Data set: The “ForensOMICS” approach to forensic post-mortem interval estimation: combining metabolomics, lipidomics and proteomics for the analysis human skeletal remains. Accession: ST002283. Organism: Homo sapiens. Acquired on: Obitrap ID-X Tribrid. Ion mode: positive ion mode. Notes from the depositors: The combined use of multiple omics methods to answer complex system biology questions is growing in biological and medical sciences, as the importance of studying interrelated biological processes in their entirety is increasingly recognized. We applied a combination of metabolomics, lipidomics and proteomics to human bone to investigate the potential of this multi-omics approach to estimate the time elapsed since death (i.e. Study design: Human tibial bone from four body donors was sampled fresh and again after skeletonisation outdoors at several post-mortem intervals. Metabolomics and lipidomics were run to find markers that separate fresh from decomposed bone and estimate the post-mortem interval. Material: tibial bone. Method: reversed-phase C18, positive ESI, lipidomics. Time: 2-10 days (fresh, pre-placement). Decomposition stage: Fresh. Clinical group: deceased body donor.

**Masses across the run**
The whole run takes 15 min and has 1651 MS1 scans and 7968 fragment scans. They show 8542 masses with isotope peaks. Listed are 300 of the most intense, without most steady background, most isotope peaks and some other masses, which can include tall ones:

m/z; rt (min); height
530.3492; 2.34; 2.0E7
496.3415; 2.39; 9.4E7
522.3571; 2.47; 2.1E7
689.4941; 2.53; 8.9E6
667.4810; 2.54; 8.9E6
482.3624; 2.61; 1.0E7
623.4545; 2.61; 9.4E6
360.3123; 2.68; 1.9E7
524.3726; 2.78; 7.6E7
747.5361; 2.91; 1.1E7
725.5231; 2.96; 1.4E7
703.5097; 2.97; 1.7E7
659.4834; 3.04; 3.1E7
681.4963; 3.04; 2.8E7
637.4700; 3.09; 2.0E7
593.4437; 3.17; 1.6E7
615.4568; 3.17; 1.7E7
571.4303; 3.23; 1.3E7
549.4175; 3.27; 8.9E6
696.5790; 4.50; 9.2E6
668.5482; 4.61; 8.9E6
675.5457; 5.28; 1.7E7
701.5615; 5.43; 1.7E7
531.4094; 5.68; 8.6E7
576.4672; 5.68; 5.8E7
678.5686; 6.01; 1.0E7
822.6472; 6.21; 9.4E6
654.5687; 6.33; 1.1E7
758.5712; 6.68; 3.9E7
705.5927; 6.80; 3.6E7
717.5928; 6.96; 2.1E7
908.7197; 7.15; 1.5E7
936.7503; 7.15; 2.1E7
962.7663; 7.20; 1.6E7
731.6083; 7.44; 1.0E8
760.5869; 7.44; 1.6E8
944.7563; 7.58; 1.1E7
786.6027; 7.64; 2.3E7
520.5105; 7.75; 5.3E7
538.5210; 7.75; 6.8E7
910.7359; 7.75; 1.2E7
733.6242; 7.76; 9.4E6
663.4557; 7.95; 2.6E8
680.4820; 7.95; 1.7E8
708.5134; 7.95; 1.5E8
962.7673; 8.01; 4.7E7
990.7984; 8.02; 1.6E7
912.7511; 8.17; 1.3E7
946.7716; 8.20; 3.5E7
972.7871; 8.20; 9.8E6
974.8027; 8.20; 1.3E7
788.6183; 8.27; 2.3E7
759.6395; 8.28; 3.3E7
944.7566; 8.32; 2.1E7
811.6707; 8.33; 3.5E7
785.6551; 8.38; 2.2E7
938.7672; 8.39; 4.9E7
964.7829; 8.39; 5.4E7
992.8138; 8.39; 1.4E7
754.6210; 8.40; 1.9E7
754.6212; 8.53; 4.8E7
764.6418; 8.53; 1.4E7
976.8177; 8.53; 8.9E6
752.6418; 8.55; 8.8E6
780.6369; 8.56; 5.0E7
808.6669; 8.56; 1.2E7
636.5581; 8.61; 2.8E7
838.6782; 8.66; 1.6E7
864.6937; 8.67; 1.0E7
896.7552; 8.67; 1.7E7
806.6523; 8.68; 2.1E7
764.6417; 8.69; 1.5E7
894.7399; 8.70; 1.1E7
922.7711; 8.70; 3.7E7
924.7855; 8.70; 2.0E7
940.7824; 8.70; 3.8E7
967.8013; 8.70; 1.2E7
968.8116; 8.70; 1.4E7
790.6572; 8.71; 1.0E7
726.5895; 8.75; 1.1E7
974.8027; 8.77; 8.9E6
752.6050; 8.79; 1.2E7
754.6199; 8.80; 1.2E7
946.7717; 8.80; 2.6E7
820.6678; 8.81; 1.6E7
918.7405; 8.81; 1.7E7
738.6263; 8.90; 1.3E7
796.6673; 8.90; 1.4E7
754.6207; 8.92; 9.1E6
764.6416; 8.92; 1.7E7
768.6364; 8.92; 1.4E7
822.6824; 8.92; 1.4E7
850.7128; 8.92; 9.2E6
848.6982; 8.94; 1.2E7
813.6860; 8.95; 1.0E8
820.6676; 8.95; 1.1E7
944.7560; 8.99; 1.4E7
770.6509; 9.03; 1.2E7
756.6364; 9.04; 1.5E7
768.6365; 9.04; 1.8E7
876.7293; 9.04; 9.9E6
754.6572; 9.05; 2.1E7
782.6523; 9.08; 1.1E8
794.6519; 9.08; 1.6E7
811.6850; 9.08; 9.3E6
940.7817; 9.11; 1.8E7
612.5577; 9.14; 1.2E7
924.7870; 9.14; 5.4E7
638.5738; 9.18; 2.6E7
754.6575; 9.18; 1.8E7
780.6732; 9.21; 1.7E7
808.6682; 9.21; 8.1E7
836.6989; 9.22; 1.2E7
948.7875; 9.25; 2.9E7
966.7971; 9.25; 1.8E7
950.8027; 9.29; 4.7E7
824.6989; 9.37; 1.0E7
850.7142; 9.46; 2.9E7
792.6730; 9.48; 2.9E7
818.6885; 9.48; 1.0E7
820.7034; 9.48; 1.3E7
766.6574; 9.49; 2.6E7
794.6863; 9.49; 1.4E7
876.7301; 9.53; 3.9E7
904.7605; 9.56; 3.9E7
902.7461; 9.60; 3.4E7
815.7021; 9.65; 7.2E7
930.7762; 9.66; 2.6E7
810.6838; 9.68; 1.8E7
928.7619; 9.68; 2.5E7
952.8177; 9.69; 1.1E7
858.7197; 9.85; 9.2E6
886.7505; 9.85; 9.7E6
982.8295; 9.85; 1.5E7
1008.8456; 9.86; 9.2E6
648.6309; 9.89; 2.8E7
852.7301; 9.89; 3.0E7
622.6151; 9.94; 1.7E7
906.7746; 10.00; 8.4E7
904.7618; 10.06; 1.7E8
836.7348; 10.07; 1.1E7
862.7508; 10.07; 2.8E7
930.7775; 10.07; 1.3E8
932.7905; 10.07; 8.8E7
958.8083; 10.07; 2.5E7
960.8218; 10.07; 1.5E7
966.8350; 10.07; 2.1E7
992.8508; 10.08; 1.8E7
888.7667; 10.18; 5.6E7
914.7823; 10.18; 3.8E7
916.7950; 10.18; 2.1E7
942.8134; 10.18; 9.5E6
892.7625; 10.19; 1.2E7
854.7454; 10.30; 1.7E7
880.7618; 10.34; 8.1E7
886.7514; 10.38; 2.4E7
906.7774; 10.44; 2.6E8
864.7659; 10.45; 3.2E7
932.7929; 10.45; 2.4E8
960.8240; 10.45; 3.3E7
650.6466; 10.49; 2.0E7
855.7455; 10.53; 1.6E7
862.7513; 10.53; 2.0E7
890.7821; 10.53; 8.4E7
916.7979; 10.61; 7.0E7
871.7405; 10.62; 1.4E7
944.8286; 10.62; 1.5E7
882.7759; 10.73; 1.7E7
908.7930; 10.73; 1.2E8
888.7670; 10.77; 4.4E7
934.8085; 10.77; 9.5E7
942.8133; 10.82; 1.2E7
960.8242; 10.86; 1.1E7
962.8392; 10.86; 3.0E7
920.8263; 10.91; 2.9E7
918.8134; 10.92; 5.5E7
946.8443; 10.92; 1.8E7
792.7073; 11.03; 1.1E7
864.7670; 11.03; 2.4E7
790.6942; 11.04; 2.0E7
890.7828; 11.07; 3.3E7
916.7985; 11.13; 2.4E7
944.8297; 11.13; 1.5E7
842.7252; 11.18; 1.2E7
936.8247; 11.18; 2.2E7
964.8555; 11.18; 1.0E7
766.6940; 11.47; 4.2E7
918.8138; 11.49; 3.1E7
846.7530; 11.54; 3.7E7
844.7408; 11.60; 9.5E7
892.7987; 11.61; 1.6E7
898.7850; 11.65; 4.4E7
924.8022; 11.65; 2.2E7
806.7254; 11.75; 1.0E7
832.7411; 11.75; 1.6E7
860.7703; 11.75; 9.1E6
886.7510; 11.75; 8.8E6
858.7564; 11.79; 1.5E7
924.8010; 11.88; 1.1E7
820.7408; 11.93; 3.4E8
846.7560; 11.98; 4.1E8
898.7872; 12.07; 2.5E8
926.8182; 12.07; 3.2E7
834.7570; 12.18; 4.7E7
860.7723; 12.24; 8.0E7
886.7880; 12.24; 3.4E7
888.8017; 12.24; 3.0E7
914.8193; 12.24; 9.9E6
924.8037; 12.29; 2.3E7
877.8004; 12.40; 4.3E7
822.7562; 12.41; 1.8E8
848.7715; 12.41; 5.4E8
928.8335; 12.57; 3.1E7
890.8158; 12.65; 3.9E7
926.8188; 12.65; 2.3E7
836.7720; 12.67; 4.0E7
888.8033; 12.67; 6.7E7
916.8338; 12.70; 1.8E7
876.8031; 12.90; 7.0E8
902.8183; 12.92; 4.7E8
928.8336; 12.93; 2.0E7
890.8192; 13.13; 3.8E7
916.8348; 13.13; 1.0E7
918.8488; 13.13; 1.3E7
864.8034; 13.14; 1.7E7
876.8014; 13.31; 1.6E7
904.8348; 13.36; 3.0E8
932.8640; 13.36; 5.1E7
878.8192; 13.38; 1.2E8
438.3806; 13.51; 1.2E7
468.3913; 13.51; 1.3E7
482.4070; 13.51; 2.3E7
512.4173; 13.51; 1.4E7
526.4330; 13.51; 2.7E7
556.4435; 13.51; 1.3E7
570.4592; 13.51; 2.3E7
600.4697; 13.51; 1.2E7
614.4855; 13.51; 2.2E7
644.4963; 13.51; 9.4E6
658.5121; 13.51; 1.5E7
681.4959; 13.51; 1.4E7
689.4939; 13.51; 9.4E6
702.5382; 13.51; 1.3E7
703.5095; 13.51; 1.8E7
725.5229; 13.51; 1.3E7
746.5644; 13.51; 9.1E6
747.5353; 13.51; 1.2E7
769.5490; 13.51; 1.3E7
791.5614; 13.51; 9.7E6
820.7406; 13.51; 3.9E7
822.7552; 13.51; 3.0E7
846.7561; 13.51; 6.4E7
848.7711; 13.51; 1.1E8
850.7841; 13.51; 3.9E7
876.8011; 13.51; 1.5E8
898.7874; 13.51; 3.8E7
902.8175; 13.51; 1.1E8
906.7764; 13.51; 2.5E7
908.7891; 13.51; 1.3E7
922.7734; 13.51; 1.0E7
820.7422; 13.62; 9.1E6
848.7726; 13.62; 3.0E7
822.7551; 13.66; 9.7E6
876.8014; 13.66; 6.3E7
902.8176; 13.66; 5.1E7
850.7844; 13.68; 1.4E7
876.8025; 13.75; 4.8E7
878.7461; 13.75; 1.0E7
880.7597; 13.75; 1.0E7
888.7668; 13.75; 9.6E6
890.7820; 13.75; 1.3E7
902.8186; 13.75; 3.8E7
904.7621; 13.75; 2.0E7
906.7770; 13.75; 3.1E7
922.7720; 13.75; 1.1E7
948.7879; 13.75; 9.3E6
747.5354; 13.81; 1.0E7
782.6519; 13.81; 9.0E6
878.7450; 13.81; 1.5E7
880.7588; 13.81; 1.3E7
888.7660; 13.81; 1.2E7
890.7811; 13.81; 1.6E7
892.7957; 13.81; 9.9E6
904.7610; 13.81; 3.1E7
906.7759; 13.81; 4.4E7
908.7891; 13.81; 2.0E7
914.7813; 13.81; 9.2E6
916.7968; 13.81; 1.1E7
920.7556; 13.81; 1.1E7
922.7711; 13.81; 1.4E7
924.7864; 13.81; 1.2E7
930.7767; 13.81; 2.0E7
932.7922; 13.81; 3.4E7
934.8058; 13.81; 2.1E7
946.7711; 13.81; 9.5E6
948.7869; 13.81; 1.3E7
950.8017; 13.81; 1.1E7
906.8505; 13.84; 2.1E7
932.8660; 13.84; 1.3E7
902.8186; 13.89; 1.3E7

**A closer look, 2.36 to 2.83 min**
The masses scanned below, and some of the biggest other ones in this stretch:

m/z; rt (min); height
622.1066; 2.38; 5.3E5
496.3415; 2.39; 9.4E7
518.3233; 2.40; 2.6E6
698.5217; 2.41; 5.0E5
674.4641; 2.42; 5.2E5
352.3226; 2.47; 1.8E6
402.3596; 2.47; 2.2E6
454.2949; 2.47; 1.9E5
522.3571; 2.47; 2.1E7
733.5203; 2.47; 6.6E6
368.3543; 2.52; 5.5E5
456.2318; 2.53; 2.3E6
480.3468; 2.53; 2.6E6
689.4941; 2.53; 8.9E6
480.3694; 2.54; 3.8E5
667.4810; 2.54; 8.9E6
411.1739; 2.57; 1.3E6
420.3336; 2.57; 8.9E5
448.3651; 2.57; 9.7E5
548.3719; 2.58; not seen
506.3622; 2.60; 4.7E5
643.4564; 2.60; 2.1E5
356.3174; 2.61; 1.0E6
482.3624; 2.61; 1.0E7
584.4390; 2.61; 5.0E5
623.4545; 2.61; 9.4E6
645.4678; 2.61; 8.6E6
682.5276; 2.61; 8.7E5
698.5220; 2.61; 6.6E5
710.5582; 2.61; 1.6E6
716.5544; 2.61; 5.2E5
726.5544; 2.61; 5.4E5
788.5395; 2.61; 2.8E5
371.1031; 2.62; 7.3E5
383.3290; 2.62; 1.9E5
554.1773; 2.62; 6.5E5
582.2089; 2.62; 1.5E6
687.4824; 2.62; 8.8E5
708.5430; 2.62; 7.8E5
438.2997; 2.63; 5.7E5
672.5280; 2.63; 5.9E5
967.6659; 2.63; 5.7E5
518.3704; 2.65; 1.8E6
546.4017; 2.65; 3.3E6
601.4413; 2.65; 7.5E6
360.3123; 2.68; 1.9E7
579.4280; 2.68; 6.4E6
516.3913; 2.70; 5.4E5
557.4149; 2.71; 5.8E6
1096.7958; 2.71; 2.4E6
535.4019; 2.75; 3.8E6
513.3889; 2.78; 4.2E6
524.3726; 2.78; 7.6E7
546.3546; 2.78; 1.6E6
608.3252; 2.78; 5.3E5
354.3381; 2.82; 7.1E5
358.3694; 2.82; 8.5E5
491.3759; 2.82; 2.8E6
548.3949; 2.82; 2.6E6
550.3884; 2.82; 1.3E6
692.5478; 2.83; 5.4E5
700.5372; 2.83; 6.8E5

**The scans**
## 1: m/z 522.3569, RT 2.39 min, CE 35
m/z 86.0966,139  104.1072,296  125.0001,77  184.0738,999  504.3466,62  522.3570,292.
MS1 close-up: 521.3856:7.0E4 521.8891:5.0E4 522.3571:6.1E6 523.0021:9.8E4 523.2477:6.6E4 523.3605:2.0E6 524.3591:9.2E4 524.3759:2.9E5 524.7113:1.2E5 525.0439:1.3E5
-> lysophosphatidylcholine; LPC 18:1; C26H52NO7P; [M+H]+. The chain is known only by its carbons and double bonds.
Peak assignments:
- 522.3570 precursor
- 504.3466 C26H51NO6P+ (loss of H2O)
- 184.0738 C5H15NO4P+
- 125.0001 C2H6O4P+
- 104.1072 C5H14NO+
- 86.0966 C5H12N+

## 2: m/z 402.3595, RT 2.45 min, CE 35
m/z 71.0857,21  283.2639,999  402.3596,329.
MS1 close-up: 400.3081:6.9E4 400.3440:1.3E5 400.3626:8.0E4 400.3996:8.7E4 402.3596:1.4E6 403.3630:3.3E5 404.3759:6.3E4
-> Composition C23H48NO4+; not identified further.
Peak assignments:
- 402.3596 precursor
- 283.2639 C18H35O2+ (loss of C5H13NO2)

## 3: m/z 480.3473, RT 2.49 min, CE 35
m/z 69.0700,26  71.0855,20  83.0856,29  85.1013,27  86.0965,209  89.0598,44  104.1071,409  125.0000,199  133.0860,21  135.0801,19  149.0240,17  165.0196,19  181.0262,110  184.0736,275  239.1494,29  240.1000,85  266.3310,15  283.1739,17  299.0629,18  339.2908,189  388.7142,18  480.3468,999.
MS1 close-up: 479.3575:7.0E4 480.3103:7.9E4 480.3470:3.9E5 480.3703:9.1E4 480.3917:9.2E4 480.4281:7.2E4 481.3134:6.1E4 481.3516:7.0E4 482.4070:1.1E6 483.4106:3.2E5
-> Likely formula C24H50NO6P ([M+H]+, ion C24H51NO6P+). Class: Glycerophospholipids.
Peak assignments:
- 480.3468 precursor
- 339.2908 C21H39O3+
- 240.1000 C8H19NO5P+
- 184.0736 C5H15NO4P+
- 181.0262 C5H10O5P+
- 149.0240 C8H5O3+
- 135.0801 C9H11O+
- 125.0000 C2H6O4P+
- 104.1071 C5H14NO+
- 86.0965 C5H12N+
- 85.1013 C6H13+
- 83.0856 C6H11+
- 71.0855 C5H11+
- 69.0700 C5H9+

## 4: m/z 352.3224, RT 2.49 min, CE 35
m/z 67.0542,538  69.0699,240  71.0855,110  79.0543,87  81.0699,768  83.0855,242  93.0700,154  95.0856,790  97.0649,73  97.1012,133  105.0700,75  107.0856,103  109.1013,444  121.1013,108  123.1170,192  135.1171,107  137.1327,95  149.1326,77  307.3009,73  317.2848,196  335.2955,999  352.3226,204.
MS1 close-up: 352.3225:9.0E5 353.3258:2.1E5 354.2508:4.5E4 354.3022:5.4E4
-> Likely formula C22H38O2 ([M+NH4]+, ion C22H42NO2+). Class: Fatty Acyls.
Peak assignments:
- 352.3226 precursor
- 335.2955 C22H39O2+ (loss of NH3)
- 317.2848 C22H37O+ (loss of H2O + NH3)
- 307.3009 C21H39O+ (loss of CH3NO)
- 149.1326 C11H17+
- 137.1327 C10H17+
- 123.1170 C9H15+
- 109.1013 C8H13+
- 107.0856 C8H11+
- 105.0700 C8H9+
- 97.1012 C7H13+
- 97.0649 C6H9O+
- 95.0856 C7H11+
- 93.0700 C7H9+
- 83.0855 C6H11+
- 81.0699 C6H9+
- 79.0543 C6H7+
- 71.0855 C5H11+
- 69.0699 C5H9+
- 67.0542 C5H7+

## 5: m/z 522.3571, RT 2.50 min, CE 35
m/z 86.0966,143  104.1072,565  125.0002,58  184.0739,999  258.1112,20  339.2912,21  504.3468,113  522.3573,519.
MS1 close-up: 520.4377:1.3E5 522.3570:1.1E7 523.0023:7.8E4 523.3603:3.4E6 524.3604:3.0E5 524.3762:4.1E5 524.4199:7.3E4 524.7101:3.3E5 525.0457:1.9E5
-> Level 3: LPC 18:1 | C26H52NO7P | [M+H]+. The chain is known only by its carbons and double bonds.
Peak assignments:
- 522.3573 precursor
- 504.3468 C26H51NO6P+ (loss of H2O)
- 184.0739 C5H15NO4P+
- 125.0002 C2H6O4P+
- 104.1072 C5H14NO+
- 86.0966 C5H12N+

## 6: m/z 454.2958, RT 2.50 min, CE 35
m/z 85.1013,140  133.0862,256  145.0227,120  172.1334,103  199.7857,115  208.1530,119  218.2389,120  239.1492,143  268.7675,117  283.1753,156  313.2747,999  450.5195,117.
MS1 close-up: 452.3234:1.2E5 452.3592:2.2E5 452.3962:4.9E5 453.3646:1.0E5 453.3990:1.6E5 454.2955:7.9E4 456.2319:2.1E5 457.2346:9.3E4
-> lysophosphatidylethanolamine; LPE 16:0; C21H44NO7P; [M+H]+.
Peak assignments:
- 313.2747 C19H37O3+ (loss of C2H8NO4P)
- 172.1334 C9H18NO2+
- 133.0862 C6H13O3+
- 85.1013 C6H13+

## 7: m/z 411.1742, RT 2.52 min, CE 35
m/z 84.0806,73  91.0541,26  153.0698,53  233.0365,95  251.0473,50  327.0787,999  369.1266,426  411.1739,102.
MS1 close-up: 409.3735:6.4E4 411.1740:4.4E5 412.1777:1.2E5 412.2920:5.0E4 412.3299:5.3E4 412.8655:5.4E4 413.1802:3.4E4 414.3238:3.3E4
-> Putatively Bis(2-isopropylphenyl) phenyl phosphate (C24H27O4P, [M+H]+): CC(C)c1ccccc1OP(=O)(Oc1ccccc1)Oc1ccccc1C(C)C.
Peak assignments:
- 411.1739 precursor
- 369.1266 C21H22O4P+ (loss of C3H6)
- 327.0787 C18H16O4P+ (loss of C6H12)
- 251.0473 C12H12O4P+ (loss of C12H16)
- 233.0365 C12H10O3P+ (loss of C12H18O)
- 153.0698 C12H9+
- 91.0541 C7H7+ benzyl/tropylium

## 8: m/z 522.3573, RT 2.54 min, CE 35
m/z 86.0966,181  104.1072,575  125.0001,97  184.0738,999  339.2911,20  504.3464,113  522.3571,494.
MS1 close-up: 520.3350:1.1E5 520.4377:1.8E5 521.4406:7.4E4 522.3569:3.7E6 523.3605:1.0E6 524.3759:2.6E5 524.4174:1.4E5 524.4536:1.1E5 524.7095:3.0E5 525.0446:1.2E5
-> lysophosphatidylcholine; LPC 18:1; C26H52NO7P; [M+H]+. Double-bond position and branching are not determined.
Peak assignments:
- 522.3571 precursor
- 504.3464 C26H51NO6P+ (loss of H2O)
- 184.0738 C5H15NO4P+
- 125.0001 C2H6O4P+
- 104.1072 C5H14NO+
- 86.0966 C5H12N+

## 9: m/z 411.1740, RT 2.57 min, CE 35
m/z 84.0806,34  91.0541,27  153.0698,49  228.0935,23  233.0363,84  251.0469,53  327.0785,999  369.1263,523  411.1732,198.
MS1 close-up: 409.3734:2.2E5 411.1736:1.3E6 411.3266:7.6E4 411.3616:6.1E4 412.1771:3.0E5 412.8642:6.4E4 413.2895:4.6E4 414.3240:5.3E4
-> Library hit: Bis(2-isopropylphenyl) phenyl phosphate; C24H27O4P; [M+H]+; c1(OP(=O)(Oc2ccccc2)Oc2ccccc2C(C)C)ccccc1C(C)C. Stereochemistry is not determined.
Peak assignments:
- 411.1732 precursor
- 369.1263 C21H22O4P+ (loss of C3H6)
- 327.0785 C18H16O4P+ (loss of C6H12)
- 251.0469 C12H12O4P+ (loss of C12H16)
- 233.0363 C12H10O3P+ (loss of C12H18O)
- 153.0698 C12H9+
- 91.0541 C7H7+ benzyl/tropylium

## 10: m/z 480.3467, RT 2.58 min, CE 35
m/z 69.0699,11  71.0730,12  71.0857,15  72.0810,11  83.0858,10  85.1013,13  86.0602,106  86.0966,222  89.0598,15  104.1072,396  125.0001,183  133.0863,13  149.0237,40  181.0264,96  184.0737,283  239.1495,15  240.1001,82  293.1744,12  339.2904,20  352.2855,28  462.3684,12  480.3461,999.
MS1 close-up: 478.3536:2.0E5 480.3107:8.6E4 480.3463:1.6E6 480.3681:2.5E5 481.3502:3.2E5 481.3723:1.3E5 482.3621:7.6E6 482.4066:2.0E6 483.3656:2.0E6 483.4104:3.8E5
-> Likely formula C24H50NO6P ([M+H]+, ion C24H51NO6P+). Class: Glycerophospholipids.
Peak assignments:
- 480.3461 precursor
- 352.2855 C21H38NO3+
- 339.2904 C21H39O3+
- 240.1001 C8H19NO5P+
- 184.0737 C5H15NO4P+
- 181.0264 C5H10O5P+
- 149.0237 C8H5O3+
- 125.0001 C2H6O4P+
- 104.1072 C5H14NO+
- 86.0966 C5H12N+
- 86.0602 C4H8NO+

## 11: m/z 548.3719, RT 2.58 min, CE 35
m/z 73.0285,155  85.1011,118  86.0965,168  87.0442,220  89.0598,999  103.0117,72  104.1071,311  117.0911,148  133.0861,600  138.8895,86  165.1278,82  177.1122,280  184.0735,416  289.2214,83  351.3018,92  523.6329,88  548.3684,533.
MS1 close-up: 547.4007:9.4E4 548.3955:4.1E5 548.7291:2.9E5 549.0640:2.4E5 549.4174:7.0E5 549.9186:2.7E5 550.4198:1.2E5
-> Level 3: LPC 20:2 | C28H54NO7P | [M+H]+. Double-bond position and branching are not determined.
Peak assignments:
- 548.3684 precursor
- 351.3018 C19H44O3P+ (loss of C9H11NO4)
- 184.0735 C5H15NO4P+
- 165.1278 C11H17O+
- 117.0911 C6H13O2+
- 104.1071 C5H14NO+
- 87.0442 C4H7O2+
- 86.0965 C5H12N+
- 85.1011 C6H13+
- 73.0285 C3H5O2+

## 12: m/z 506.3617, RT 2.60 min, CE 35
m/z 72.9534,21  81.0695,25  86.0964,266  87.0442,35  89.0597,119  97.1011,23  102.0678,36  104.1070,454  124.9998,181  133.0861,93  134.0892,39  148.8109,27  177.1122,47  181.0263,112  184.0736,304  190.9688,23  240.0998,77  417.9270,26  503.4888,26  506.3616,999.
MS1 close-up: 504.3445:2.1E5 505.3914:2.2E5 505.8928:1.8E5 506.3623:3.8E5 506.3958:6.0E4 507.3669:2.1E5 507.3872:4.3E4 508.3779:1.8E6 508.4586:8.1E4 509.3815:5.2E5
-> Lipid LPC O-18:2 (C26H52NO6P, [M+H]+); chains and positions are not fixed.
Peak assignments:
- 506.3616 precursor
- 240.0998 C8H19NO5P+
- 184.0736 C5H15NO4P+
- 181.0263 C5H10O5P+
- 124.9998 C2H6O4P+
- 104.1070 C5H14NO+
- 97.1011 C7H13+
- 87.0442 C4H7O2+
- 86.0964 C5H12N+
- 81.0695 C6H9+

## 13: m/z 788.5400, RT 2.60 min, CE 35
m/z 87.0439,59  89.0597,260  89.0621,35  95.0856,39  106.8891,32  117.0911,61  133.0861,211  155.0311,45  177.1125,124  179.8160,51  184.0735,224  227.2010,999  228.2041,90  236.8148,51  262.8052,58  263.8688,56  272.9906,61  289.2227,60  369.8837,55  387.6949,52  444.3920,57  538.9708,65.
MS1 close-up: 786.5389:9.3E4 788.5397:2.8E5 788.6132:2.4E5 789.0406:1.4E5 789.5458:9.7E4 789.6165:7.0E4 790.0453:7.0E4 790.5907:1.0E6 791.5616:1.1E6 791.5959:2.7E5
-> Composition C38H78NO15+; not identified further.
Peak assignments:
- 227.2010 C14H27O2+
- 177.1125 C8H17O4+
- 133.0861 C6H13O3+
- 117.0911 C6H13O2+
- 89.0597 C4H9O2+
- 87.0439 C4H7O2+
Candidates for C38H74O15 [M+NH4]+, with the chance of each:
- CCCCCCCCCCCC(=O)OCCOCCOCCOCCOCCOCCOCCOCCOCCOCCOCCOCCOC(C)=O: 0.13
- CCCCCCCCCCCC(=O)OCCOCCOCCOCCOCCOCCOCCOCCOCCOCCOCCOCCC(=O)OC: 0.06
- none of these: 0.81

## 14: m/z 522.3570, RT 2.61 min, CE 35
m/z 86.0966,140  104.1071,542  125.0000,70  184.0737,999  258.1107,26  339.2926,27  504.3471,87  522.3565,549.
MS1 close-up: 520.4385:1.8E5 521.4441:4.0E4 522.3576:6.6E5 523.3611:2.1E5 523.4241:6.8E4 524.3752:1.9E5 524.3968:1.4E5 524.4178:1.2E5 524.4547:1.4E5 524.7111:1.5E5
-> Lipid: LPC 18:1 (C26H52NO7P, [M+H]+).
Peak assignments:
- 522.3565 precursor
- 504.3471 C26H51NO6P+ (loss of H2O)
- 184.0737 C5H15NO4P+
- 125.0000 C2H6O4P+
- 104.1071 C5H14NO+
- 86.0966 C5H12N+

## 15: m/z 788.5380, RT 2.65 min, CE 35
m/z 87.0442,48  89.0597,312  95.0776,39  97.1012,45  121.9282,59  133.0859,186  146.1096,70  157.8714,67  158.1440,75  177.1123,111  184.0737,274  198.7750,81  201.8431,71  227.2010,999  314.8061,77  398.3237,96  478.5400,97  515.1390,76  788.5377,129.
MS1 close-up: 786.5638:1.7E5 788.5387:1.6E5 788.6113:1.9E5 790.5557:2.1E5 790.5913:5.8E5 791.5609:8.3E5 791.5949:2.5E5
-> Composition C38H78NO15+; not identified further.
Peak assignments:
- 788.5377 precursor
- 227.2010 C14H27O2+
- 177.1123 C8H17O4+
- 133.0859 C6H13O3+
- 97.1012 C7H13+
- 89.0597 C4H9O2+
- 87.0442 C4H7O2+
Candidates for C38H74O15 [M+NH4]+, with the chance of each:
- CCCCCCCCCCCC(=O)OCCOCCOCCOCCOCCOCCOCCOCCOCCOCCOCCOCCOC(C)=O: 0.13
- CCCCCCCCCCCC(=O)OCCOCCOCCOCCOCCOCCOCCOCCOCCOCCOCCOCCC(=O)OC: 0.06
- none of these: 0.81

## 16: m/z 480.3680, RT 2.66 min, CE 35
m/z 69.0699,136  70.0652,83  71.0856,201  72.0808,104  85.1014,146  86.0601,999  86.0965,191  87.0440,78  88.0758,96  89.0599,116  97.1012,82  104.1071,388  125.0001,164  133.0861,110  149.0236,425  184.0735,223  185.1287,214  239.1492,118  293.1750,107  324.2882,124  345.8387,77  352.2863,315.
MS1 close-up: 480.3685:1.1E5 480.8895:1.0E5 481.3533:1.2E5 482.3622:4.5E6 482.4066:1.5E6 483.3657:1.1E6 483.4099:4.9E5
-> Low-mass fragments fit 133.0861 C6H13O3+, 104.1071 C5H14NO+, 97.1012 C7H13+, 89.0599 C4H9O2+, 88.0758 C4H10NO+, 87.0440 C4H7O2+, 86.0965 C5H12N+, 86.0601 C4H8NO+, 85.1014 C6H13+, 72.0808 C4H10N+, 71.0856 C5H11+, 70.0652 C4H8N+, 69.0699 C5H9+.

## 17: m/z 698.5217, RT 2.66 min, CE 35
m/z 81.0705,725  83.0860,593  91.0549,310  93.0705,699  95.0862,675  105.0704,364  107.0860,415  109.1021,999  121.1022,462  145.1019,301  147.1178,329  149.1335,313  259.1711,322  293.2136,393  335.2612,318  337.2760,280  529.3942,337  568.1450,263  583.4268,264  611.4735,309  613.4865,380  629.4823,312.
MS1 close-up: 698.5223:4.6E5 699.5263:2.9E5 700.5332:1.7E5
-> Low-mass fragments fit 145.1019 C11H13+, 107.0860 C8H11+, 105.0704 C8H9+, 95.0862 C7H11+, 93.0705 C7H9+, 91.0549 C7H7+, 83.0860 C6H11+, 81.0705 C6H9+.

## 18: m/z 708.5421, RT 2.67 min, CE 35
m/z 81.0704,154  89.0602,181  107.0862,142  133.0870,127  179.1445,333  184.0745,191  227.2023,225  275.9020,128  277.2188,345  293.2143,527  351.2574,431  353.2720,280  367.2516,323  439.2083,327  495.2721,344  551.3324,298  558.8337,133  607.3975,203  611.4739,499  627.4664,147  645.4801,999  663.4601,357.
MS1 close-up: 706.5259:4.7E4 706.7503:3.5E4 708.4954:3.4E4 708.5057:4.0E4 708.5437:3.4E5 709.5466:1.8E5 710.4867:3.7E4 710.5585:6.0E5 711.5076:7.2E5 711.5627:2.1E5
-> Low-mass fragments fit 107.0862 C8H11+, 89.0602 C4H9O2+, 81.0704 C6H9+.

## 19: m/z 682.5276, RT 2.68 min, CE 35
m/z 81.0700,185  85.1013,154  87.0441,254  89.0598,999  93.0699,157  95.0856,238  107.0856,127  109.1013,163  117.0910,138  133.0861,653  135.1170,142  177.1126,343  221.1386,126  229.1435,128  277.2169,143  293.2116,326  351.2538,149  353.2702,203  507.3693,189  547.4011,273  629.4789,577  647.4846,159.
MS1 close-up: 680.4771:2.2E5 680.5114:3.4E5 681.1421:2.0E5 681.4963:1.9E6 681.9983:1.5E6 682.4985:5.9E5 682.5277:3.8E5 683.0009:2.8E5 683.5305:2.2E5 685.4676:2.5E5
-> Likely formula C39H68O8 ([M+NH4]+, ion C39H72NO8+). This ion alone may not settle the call. The spectrum may be mixed.
Peak assignments:
- 629.4789 C39H65O6+ (loss of 2 H2O + NH3)
- 507.3693 C30H51O6+ (loss of C9H21NO2)
- 353.2702 C21H37O4+
- 351.2538 C21H35O4+
- 293.2116 C18H29O3+
- 277.2169 C18H29O2+
- 229.1435 C12H21O4+
- 117.0910 C6H13O2+
- 109.1013 C8H13+
- 107.0856 C8H11+
- 95.0856 C7H11+
- 93.0699 C7H9+
- 87.0441 C4H7O2+
- 85.1013 C6H13+
- 81.0700 C6H9+

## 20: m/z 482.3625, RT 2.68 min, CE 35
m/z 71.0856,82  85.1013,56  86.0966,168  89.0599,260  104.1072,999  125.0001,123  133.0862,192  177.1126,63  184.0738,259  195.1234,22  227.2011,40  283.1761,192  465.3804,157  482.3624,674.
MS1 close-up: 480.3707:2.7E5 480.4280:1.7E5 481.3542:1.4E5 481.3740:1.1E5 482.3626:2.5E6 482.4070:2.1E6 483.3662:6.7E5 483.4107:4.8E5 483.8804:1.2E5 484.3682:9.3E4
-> Tentatively the lipid LPC O-16:0 (C24H52NO6P, [M+H]+).
Peak assignments:
- 482.3624 precursor
- 184.0738 C5H15NO4P+
- 125.0001 C2H6O4P+
- 104.1072 C5H14NO+
- 86.0966 C5H12N+
- 85.1013 C6H13+
- 71.0856 C5H11+

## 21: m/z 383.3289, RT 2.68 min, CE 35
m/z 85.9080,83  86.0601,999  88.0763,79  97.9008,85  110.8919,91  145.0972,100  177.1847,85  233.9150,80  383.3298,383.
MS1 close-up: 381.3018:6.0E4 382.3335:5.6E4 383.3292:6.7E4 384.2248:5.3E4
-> Low-mass fragments fit 145.0972 C6H13N2O2+, 88.0763 C4H10NO+, 86.0601 C4H8NO+. Formula candidates: C22H43N2O3+, score 0.19.

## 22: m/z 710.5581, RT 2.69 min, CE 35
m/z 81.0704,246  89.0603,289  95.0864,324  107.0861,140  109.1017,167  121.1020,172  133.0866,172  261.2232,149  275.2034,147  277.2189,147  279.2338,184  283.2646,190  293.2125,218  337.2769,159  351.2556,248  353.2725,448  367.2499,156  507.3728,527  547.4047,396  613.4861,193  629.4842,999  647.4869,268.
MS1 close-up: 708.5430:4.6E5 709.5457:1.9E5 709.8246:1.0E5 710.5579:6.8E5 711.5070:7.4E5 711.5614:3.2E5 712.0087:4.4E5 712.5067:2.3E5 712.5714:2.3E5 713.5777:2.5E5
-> Tentative composition C41H76NO8+. This scan alone may not settle the call.
Peak assignments:
- 647.4869 C39H67O7+
- 367.2499 C24H33NO2+•
- 353.2725 C24H35NO+•
- 351.2556 C24H33NO+•
- 337.2769 C24H35N+•
- 293.2125 C18H29O3+
- 283.2646 C18H35O2+
- 109.1017 C8H13+
- 107.0861 C8H11+
- 95.0864 C7H11+
- 81.0704 C6H9+

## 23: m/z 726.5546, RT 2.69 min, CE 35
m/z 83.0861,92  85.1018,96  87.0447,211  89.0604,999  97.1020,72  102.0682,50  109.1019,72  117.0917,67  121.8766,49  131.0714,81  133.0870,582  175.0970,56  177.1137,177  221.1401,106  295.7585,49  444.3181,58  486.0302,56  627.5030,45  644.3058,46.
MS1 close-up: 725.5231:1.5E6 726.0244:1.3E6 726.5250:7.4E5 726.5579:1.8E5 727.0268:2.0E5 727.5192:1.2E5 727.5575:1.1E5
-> Low-mass fragments fit 117.0917 C6H13O2+, 109.1019 C8H13+, 89.0604 C4H9O2+, 87.0447 C4H7O2+, 85.1018 C6H13+, 83.0861 C6H11+. The spectrum may be mixed.

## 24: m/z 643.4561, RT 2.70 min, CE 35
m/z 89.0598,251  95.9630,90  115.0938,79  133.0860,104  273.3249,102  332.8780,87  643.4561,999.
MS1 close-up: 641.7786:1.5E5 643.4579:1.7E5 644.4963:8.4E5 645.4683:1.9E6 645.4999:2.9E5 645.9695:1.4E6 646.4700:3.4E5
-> Tentative composition C37H64NaO7+. This ion alone may not settle the call.

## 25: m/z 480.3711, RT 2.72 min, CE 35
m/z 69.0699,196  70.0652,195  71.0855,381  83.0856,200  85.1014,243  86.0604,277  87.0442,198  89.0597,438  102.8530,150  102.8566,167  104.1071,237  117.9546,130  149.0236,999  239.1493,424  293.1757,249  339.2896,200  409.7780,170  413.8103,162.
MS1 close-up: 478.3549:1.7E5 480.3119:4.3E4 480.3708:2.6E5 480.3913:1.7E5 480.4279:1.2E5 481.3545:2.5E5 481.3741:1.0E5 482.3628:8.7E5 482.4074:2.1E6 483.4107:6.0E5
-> Tentative composition C28H50NO5+. This scan alone may not settle the call. The spectrum may be mixed.
Peak assignments:
- 339.2896 C21H39O3+ (loss of C7H11NO2)
- 293.1757 C17H25O4+ (loss of C11H25NO)
- 149.0236 C8H5O3+
- 87.0442 C4H7O2+
- 85.1014 C6H13+
- 83.0856 C6H11+
- 71.0855 C5H11+
- 69.0699 C5H9+

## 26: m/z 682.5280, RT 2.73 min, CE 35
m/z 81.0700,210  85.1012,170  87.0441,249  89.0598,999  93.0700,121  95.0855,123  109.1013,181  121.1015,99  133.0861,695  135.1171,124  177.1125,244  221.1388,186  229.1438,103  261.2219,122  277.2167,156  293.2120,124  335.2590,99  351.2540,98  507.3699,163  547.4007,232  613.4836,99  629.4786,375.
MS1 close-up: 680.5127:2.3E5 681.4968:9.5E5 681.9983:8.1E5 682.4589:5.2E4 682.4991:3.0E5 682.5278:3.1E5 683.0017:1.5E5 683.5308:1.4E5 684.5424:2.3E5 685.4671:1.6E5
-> Likely formula C39H68O8 ([M+NH4]+, ion C39H72NO8+). This ion alone may not settle the call. The spectrum may be mixed.
Peak assignments:
- 629.4786 C39H65O6+ (loss of 2 H2O + NH3)
- 507.3699 C30H51O6+ (loss of C9H21NO2)
- 351.2540 C21H35O4+
- 335.2590 C21H35O3+
- 293.2120 C18H29O3+
- 277.2167 C18H29O2+
- 261.2219 C18H29O+
- 229.1438 C12H21O4+
- 109.1013 C8H13+
- 95.0855 C7H11+
- 93.0700 C7H9+
- 87.0441 C4H7O2+
- 85.1012 C6H13+
- 81.0700 C6H9+

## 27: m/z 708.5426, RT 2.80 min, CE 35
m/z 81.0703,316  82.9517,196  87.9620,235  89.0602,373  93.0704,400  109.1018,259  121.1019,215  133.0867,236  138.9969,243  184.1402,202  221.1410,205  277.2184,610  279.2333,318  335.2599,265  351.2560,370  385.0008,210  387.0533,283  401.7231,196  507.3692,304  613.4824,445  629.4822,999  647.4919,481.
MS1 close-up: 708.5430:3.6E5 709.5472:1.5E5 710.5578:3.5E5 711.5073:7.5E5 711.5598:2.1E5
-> Tentative composition C41H74NO8+.

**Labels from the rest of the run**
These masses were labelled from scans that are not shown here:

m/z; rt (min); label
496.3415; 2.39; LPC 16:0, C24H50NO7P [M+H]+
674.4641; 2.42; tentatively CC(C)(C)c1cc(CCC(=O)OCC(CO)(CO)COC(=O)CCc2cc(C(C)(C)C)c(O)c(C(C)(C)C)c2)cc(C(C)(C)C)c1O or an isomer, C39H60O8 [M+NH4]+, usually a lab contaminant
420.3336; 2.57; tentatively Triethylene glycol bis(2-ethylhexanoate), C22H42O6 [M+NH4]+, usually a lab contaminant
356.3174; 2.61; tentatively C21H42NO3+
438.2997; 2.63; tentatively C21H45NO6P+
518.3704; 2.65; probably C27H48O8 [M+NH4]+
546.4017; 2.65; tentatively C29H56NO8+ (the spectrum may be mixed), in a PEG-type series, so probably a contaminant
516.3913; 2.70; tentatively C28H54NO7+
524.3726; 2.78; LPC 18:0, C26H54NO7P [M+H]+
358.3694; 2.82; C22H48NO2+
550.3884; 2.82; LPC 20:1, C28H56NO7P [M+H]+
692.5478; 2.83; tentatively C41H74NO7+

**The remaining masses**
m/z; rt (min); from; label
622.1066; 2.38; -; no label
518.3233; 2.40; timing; probably [M+Na]+ of the molecule that gives 496.3415 (LPC 16:0)
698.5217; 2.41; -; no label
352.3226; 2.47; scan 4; probably C22H38O2 [M+NH4]+
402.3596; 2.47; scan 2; C23H48NO4+
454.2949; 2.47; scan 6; LPE 16:0, C21H44NO7P [M+H]+
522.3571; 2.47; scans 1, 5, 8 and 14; LPC 18:1, C26H52NO7P [M+H]+
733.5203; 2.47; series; probably a PEG-type polymer or detergent, one of a series with steps of C2H4O
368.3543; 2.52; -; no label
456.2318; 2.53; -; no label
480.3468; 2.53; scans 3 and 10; probably C24H50NO6P [M+H]+
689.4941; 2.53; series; probably a PEG-type polymer or detergent, one of a series with steps of C2H4O
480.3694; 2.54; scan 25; tentatively C28H50NO5+ (the spectrum may be mixed)
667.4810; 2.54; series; probably a PEG-type polymer or detergent, one of a series with steps of C2H4O
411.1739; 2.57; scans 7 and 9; putatively Bis(2-isopropylphenyl) phenyl phosphate, C24H27O4P [M+H]+, usually a lab contaminant
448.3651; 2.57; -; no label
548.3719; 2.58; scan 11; LPC 20:2, C28H54NO7P [M+H]+ (not in the survey scan, so doubtful)
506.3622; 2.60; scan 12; LPC O-18:2, C26H52NO6P [M+H]+
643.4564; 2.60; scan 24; tentatively C37H64NaO7+
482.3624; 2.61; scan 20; tentatively LPC O-16:0, C24H52NO6P [M+H]+
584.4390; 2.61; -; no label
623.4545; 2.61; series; probably a PEG-type polymer or detergent, one of a series with steps of C2H4O
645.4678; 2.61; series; probably a PEG-type polymer or detergent, one of a series with steps of C2H4O
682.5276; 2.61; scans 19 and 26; probably C39H68O8 [M+NH4]+ (the spectrum may be mixed)
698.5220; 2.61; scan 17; no label
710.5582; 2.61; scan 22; tentatively C41H76NO8+
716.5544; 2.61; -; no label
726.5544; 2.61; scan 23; no label
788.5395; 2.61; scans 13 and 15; C38H78NO15+
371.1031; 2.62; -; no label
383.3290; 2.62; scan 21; no label
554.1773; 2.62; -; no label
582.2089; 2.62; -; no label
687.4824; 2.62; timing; probably [M+Na]+ of the molecule that gives 682.5276 (C39H68O8)
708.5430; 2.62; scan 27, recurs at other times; tentatively C41H74NO8+ (perhaps background, or a peak's tail)
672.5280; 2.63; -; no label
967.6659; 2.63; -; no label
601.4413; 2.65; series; probably a PEG-type polymer or detergent, one of a series with steps of C2H4O
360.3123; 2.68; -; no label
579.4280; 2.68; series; probably a PEG-type polymer or detergent, one of a series with steps of C2H4O
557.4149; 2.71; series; probably a PEG-type polymer or detergent, one of a series with steps of C2H4O
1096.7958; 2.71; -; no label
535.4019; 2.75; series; probably a PEG-type polymer or detergent, one of a series with steps of C2H4O
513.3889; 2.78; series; probably a PEG-type polymer or detergent, one of a series with steps of C2H4O
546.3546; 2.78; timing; probably [M+Na]+ of the molecule that gives 524.3726 (LPC 18:0)
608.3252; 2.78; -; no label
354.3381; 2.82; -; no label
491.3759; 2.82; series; probably a PEG-type polymer or detergent, one of a series with steps of C2H4O
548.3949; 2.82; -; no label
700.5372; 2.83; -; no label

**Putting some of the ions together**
- At 2.39 min, 2 masses probably come from one molecule, LPC 16:0 (C24H50NO7P): 496.3415 [M+H]+ and 518.3233 [M+Na]+.
- At 2.61 min, 2 masses probably come from one molecule, C39H68O8: 682.5276 [M+NH4]+ and 687.4824 [M+Na]+.
- At 2.78 min, 2 masses probably come from one molecule, LPC 18:0 (C26H54NO7P): 524.3726 [M+H]+ and 546.3546 [M+Na]+.